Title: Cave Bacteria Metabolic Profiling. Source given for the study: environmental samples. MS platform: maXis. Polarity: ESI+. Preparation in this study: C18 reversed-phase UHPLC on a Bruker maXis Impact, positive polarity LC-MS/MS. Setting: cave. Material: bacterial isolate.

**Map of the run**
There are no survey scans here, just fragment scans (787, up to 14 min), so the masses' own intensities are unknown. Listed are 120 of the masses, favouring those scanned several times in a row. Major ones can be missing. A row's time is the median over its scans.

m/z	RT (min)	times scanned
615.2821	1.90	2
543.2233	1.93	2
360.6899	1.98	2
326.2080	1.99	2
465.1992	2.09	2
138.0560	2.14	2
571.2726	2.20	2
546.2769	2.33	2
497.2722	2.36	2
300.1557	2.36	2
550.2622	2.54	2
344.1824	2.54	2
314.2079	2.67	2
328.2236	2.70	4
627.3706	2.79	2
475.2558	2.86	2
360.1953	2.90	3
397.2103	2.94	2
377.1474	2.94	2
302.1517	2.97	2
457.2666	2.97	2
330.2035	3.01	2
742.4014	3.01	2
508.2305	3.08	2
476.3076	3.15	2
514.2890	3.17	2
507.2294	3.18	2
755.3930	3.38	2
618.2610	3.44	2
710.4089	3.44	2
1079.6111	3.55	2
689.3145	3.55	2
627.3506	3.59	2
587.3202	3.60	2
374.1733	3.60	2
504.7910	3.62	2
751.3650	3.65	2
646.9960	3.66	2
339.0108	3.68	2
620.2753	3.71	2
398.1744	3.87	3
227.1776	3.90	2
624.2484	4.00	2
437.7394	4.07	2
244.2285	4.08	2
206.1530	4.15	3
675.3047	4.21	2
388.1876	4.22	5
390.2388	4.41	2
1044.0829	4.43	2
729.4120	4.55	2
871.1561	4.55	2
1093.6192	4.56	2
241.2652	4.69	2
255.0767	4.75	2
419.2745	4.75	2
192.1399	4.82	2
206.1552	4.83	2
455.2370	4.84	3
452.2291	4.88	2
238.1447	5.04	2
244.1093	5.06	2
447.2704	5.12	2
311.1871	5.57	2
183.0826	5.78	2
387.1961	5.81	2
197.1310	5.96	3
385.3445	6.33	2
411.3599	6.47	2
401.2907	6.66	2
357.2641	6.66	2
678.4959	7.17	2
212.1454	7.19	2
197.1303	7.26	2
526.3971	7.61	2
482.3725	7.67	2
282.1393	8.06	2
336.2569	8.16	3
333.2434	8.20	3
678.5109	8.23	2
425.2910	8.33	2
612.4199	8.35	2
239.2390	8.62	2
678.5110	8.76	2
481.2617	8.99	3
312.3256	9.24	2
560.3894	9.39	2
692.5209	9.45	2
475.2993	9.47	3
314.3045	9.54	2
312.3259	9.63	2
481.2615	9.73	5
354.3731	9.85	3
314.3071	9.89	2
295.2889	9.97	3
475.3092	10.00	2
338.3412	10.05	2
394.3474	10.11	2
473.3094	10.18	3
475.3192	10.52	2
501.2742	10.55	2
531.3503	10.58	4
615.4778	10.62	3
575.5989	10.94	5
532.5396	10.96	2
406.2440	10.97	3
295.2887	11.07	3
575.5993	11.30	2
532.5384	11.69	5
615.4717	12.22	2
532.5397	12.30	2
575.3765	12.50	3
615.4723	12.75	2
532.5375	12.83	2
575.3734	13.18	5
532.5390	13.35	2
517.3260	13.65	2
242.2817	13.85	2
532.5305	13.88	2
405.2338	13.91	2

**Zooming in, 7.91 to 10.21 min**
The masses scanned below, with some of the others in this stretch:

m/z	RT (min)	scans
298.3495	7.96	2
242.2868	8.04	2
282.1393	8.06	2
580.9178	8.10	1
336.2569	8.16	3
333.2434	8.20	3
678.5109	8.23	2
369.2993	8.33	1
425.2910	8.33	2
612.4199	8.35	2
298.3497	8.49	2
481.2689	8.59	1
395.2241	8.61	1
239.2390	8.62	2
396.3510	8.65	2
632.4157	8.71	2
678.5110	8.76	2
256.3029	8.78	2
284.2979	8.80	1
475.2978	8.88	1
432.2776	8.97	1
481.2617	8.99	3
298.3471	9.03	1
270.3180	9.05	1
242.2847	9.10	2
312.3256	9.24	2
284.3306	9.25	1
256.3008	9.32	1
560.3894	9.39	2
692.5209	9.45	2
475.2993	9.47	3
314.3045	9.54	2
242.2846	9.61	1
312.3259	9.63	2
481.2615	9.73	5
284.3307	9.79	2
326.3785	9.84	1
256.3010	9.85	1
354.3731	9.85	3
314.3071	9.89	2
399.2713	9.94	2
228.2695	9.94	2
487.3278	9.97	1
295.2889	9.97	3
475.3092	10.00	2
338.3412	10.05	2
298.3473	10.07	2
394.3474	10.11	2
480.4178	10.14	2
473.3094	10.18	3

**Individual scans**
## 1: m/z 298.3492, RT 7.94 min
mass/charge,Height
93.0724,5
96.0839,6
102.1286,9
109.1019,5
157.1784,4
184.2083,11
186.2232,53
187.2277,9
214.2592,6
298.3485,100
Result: Tentative composition C20H44N+. A better scan would help confirm this.
Assigned peaks: m/z 102.1286 C6H16N+; m/z 184.2083 C12H26N+; m/z 186.2232 C12H28N+; m/z 298.3485 C20H44N+ (precursor)

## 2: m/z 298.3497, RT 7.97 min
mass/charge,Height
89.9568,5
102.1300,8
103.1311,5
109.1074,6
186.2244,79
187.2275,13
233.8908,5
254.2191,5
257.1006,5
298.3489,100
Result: Tentative composition C20H44N+. A better scan would help confirm this.

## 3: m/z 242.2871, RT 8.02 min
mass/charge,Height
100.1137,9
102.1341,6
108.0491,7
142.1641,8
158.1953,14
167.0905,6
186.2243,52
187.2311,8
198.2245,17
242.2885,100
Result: Losses from the precursor: C4H8 to 186.2243. Low-mass fragments fit 100.1137 C6H14N+. No formula scored well. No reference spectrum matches.

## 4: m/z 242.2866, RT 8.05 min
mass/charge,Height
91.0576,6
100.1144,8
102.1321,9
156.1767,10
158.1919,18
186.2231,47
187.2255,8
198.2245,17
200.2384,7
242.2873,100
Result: Tentative composition C16H36N+.

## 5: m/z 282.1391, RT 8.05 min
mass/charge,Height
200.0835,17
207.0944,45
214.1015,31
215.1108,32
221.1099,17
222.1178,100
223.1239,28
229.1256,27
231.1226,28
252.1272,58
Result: Losses from the precursor: CH2O to 252.1272, C2H4O2 to 222.1178. No formula scored well. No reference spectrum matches.

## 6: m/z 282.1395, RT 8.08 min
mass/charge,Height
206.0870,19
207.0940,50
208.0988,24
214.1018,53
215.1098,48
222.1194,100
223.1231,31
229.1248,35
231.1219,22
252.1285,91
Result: Losses from the precursor: CH2O to 252.1285, C2H4O2 to 222.1194. No formula scored well. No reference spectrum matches.

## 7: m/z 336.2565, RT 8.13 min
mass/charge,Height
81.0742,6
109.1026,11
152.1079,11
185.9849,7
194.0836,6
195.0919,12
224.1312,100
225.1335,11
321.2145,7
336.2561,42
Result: Tentative composition C20H34NO3+. Much of the strong signal is not assigned to this ion.

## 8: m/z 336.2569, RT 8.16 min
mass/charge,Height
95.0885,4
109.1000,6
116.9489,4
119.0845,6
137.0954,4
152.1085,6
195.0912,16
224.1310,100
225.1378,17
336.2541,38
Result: Ion C20H34NO3+, likely [M+H]+ of C20H33NO3; structure open. A better scan would help confirm this.
Assigned peaks: m/z 109.1000 C8H13+; m/z 119.0845 C9H11+; m/z 137.0954 C9H13O+; m/z 152.1085 C9H14NO+; m/z 224.1310 C12H18NO3+; m/z 336.2541 C20H34NO3+ (precursor)

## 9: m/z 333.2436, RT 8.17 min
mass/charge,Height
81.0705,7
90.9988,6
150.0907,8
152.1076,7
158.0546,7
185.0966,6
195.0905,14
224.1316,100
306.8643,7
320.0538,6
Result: Low-mass fragments fit 81.0705 C6H9+. No formula scored well. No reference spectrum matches.

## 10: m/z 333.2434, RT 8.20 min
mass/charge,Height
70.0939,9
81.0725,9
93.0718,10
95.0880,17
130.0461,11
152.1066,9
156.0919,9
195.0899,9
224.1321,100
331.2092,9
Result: Low-mass fragments fit 93.0718 C7H9+. No formula scored well. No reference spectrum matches.

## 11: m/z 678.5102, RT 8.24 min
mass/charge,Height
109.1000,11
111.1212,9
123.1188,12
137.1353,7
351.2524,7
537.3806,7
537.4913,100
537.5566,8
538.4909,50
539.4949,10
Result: PE 31:0, C36H72NO8P, [M+H]+; phosphatidylethanolamine by its class-specific fragments. Sum composition; the individual chains are not resolved.
Assigned peaks: m/z 109.1000 C8H13+; m/z 123.1188 C9H15+; m/z 351.2524 C21H35O4+; m/z 537.4913 C34H65O4+

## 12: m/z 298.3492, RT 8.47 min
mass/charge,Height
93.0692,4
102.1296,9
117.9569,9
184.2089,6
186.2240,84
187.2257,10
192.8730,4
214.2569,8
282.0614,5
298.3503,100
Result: Tentative composition C20H44N+. A better scan would help confirm this.
Assigned peaks: m/z 102.1296 C6H16N+; m/z 186.2240 C12H28N+; m/z 298.3503 C20H44N+ (precursor)

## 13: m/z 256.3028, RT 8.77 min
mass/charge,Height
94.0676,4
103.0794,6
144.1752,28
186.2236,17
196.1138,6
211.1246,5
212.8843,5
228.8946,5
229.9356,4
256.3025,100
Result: Low-mass fragments fit 144.1752 C9H22N+. No formula scored well. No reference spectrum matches.

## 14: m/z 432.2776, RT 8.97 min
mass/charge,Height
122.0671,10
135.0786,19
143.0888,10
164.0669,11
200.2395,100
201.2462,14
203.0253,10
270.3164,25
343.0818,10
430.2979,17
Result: Ranked ion formulas (unconfirmed): C22H42NO5S+ 0.16. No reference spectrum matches.

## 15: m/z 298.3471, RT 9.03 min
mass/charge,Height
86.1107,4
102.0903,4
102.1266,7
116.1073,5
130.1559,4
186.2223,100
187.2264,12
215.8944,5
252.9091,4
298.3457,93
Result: Tentative composition C20H44N+. A better scan would help confirm this.
Assigned peaks: m/z 102.1266 C6H16N+; m/z 186.2223 C12H28N+; m/z 298.3457 C20H44N+ (precursor)

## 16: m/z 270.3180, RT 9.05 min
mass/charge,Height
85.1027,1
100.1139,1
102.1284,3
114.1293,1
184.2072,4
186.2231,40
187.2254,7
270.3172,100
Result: Low-mass fragments fit 102.1284 C6H16N+. Ranked ion formulas (unconfirmed): C18H40N+ 0.36. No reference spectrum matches.

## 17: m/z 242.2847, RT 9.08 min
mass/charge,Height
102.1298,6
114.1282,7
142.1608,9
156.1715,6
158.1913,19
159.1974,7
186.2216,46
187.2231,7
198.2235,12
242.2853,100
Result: Composition C16H36N+; not identified further. Likely class: Organonitrogen compounds.
Assigned peaks: m/z 114.1282 C7H16N+; m/z 142.1608 C9H20N+; m/z 158.1913 C10H24N+ (C6H12 lost); m/z 186.2216 C12H28N+ (C4H8 lost); m/z 198.2235 C13H28N+ (C3H8 lost); m/z 242.2853 C16H36N+ (precursor)

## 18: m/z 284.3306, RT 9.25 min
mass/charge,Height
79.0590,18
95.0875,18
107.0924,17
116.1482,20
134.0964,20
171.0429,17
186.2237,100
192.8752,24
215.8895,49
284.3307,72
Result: Tentative composition C19H42N+. Much of the strong signal is not assigned to this ion.

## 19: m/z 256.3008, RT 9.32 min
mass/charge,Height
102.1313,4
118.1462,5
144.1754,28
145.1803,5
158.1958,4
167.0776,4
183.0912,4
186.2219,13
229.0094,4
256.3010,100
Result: Tentative composition C17H38N+.

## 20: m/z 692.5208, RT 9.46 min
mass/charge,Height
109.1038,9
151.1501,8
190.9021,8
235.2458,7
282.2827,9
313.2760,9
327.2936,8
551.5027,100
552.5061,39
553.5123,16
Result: Lipid: PE 32:0 (C37H74NO8P, [M+H]+).
Assigned peaks: m/z 151.1501 C11H19+; m/z 313.2760 C19H37O3+; m/z 551.5027 C35H67O4+

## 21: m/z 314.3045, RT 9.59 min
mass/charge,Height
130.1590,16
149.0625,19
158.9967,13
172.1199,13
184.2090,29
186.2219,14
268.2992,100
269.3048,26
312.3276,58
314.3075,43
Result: Tentative composition C19H40NO2+.

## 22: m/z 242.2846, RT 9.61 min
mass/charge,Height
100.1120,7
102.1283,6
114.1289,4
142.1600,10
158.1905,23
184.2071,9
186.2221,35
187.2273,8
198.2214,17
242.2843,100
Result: Composition C16H36N+; not identified further. Likely class: Organonitrogen compounds.
Assigned peaks: m/z 100.1120 C6H14N+; m/z 102.1283 C6H16N+; m/z 114.1289 C7H16N+; m/z 142.1600 C9H20N+; m/z 158.1905 C10H24N+ (C6H12 lost); m/z 184.2071 C12H26N+ (C4H10 lost); m/z 186.2221 C12H28N+ (C4H8 lost); m/z 198.2214 C13H28N+ (C3H8 lost); m/z 242.2843 C16H36N+ (precursor)
Structure candidates for C16H36N [M]+, most likely first: dibutyl-ethyl-hexylazanium, CCCCCC[N+](CC)(CCCC)CCCC 18%; something else 82%

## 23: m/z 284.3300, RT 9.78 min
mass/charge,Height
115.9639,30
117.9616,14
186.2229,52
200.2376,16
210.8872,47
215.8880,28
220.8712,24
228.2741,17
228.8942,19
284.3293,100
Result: Tentative composition C19H42N+. A better scan would help confirm this. Much of the strong signal is not assigned to this ion.

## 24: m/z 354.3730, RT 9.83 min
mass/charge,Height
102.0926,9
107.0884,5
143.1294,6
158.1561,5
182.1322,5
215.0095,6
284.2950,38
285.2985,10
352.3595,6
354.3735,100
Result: Ion C23H48NO+, likely [M+H]+ of C23H47NO; structure open.

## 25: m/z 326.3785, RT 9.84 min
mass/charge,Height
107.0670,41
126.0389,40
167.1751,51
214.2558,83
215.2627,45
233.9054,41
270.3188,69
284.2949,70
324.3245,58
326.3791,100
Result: Tentative composition C22H48N+. A better scan would help confirm this. Much of the strong signal is not assigned to this ion.

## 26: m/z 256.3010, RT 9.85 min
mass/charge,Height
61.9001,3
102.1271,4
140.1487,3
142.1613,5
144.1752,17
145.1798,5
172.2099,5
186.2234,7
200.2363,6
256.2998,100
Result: Tentative composition C17H38N+.

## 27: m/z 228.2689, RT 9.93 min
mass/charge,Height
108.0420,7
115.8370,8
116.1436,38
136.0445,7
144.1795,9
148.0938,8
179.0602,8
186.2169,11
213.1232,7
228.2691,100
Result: Tentative composition C15H34N+.

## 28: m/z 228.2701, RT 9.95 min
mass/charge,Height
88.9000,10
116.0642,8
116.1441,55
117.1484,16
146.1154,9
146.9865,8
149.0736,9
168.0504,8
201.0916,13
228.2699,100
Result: Tentative composition C15H34N+. A better scan would help confirm this.

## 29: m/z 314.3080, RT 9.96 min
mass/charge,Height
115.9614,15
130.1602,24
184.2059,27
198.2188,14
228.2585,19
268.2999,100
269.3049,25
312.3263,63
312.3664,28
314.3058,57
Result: Low-mass fragments fit 130.1602 C8H20N+. No formula scored well. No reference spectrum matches.

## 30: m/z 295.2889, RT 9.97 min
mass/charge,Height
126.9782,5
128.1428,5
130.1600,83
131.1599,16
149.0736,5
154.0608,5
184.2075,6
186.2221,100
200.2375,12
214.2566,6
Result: Low-mass fragments fit 130.1600 C8H20N+. No formula scored well. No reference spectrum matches.

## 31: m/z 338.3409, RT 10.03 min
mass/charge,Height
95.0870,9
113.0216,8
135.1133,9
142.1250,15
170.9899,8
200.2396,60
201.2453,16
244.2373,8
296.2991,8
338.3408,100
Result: Low-mass fragments fit 95.0870 C7H11+. Ranked ion formulas (unconfirmed): C22H44NO+ 0.18. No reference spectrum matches.

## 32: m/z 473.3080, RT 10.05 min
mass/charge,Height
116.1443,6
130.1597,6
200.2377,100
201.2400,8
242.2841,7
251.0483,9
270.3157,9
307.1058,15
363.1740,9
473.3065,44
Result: Low-mass fragments fit 130.1597 C8H20N+, 116.1443 C7H18N+. No formula scored well. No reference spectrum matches.

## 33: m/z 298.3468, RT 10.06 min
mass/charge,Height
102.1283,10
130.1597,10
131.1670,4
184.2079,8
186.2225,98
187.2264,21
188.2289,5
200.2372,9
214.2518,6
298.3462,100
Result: Tentative composition C20H44N+. Likely class: Organonitrogen compounds. A better scan would help confirm this.
Assigned peaks: m/z 102.1283 C6H16N+; m/z 130.1597 C8H20N+; m/z 184.2079 C12H26N+; m/z 186.2225 C12H28N+; m/z 200.2372 C13H30N+ (C7H14 lost); m/z 214.2518 C14H32N+ (C6H12 lost); m/z 298.3462 C20H44N+ (precursor)

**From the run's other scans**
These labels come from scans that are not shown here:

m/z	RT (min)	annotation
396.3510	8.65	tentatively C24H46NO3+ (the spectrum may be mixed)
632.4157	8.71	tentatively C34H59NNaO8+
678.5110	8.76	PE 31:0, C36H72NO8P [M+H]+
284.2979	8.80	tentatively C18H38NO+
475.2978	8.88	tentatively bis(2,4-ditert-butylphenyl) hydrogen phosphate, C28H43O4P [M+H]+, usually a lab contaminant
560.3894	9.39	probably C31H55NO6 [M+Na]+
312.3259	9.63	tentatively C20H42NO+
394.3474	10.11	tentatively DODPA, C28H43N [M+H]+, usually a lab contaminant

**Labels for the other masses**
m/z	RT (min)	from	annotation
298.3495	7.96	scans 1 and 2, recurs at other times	tentatively C20H44N+ (perhaps background, or a peak's tail)
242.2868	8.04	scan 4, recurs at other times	tentatively C16H36N+ (perhaps background, or a peak's tail)
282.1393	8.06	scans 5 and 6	unlabelled
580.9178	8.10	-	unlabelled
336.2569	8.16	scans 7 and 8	probably C20H33NO3 [M+H]+
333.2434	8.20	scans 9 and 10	unlabelled
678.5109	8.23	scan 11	PE 31:0, C36H72NO8P [M+H]+
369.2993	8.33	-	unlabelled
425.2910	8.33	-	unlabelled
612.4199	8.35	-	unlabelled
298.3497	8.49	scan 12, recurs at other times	tentatively C20H44N+ (perhaps background, or a peak's tail)
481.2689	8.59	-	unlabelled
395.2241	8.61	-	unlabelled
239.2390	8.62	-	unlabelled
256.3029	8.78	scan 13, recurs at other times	unlabelled (perhaps background, or a peak's tail)
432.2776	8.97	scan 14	unlabelled
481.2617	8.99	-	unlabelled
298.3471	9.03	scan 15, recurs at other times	tentatively C20H44N+ (perhaps background, or a peak's tail)
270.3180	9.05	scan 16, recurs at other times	unlabelled (perhaps background, or a peak's tail)
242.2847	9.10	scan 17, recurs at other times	C16H36N+ (perhaps background, or a peak's tail)
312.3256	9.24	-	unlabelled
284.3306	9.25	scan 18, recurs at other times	tentatively C19H42N+ (the spectrum may be mixed) (perhaps background, or a peak's tail)
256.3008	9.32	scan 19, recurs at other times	tentatively C17H38N+ (perhaps background, or a peak's tail)
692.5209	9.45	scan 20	PE 32:0, C37H74NO8P [M+H]+
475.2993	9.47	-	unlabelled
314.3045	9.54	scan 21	tentatively C19H40NO2+
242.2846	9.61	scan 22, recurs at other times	C16H36N+ (perhaps background, or a peak's tail)
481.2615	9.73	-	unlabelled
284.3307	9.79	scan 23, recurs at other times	tentatively C19H42N+ (the spectrum may be mixed) (perhaps background, or a peak's tail)
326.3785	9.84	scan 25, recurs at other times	tentatively C22H48N+ (the spectrum may be mixed) (perhaps background, or a peak's tail)
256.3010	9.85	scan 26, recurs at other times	tentatively C17H38N+ (perhaps background, or a peak's tail)
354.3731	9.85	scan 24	probably C23H47NO [M+H]+
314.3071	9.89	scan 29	unlabelled
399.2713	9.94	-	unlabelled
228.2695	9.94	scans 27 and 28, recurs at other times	tentatively C15H34N+ (perhaps background, or a peak's tail)
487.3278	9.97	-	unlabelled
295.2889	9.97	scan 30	unlabelled
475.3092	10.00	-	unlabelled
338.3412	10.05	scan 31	unlabelled
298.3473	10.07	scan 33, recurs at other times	tentatively C20H44N+ (perhaps background, or a peak's tail)
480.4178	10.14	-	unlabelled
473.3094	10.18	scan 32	unlabelled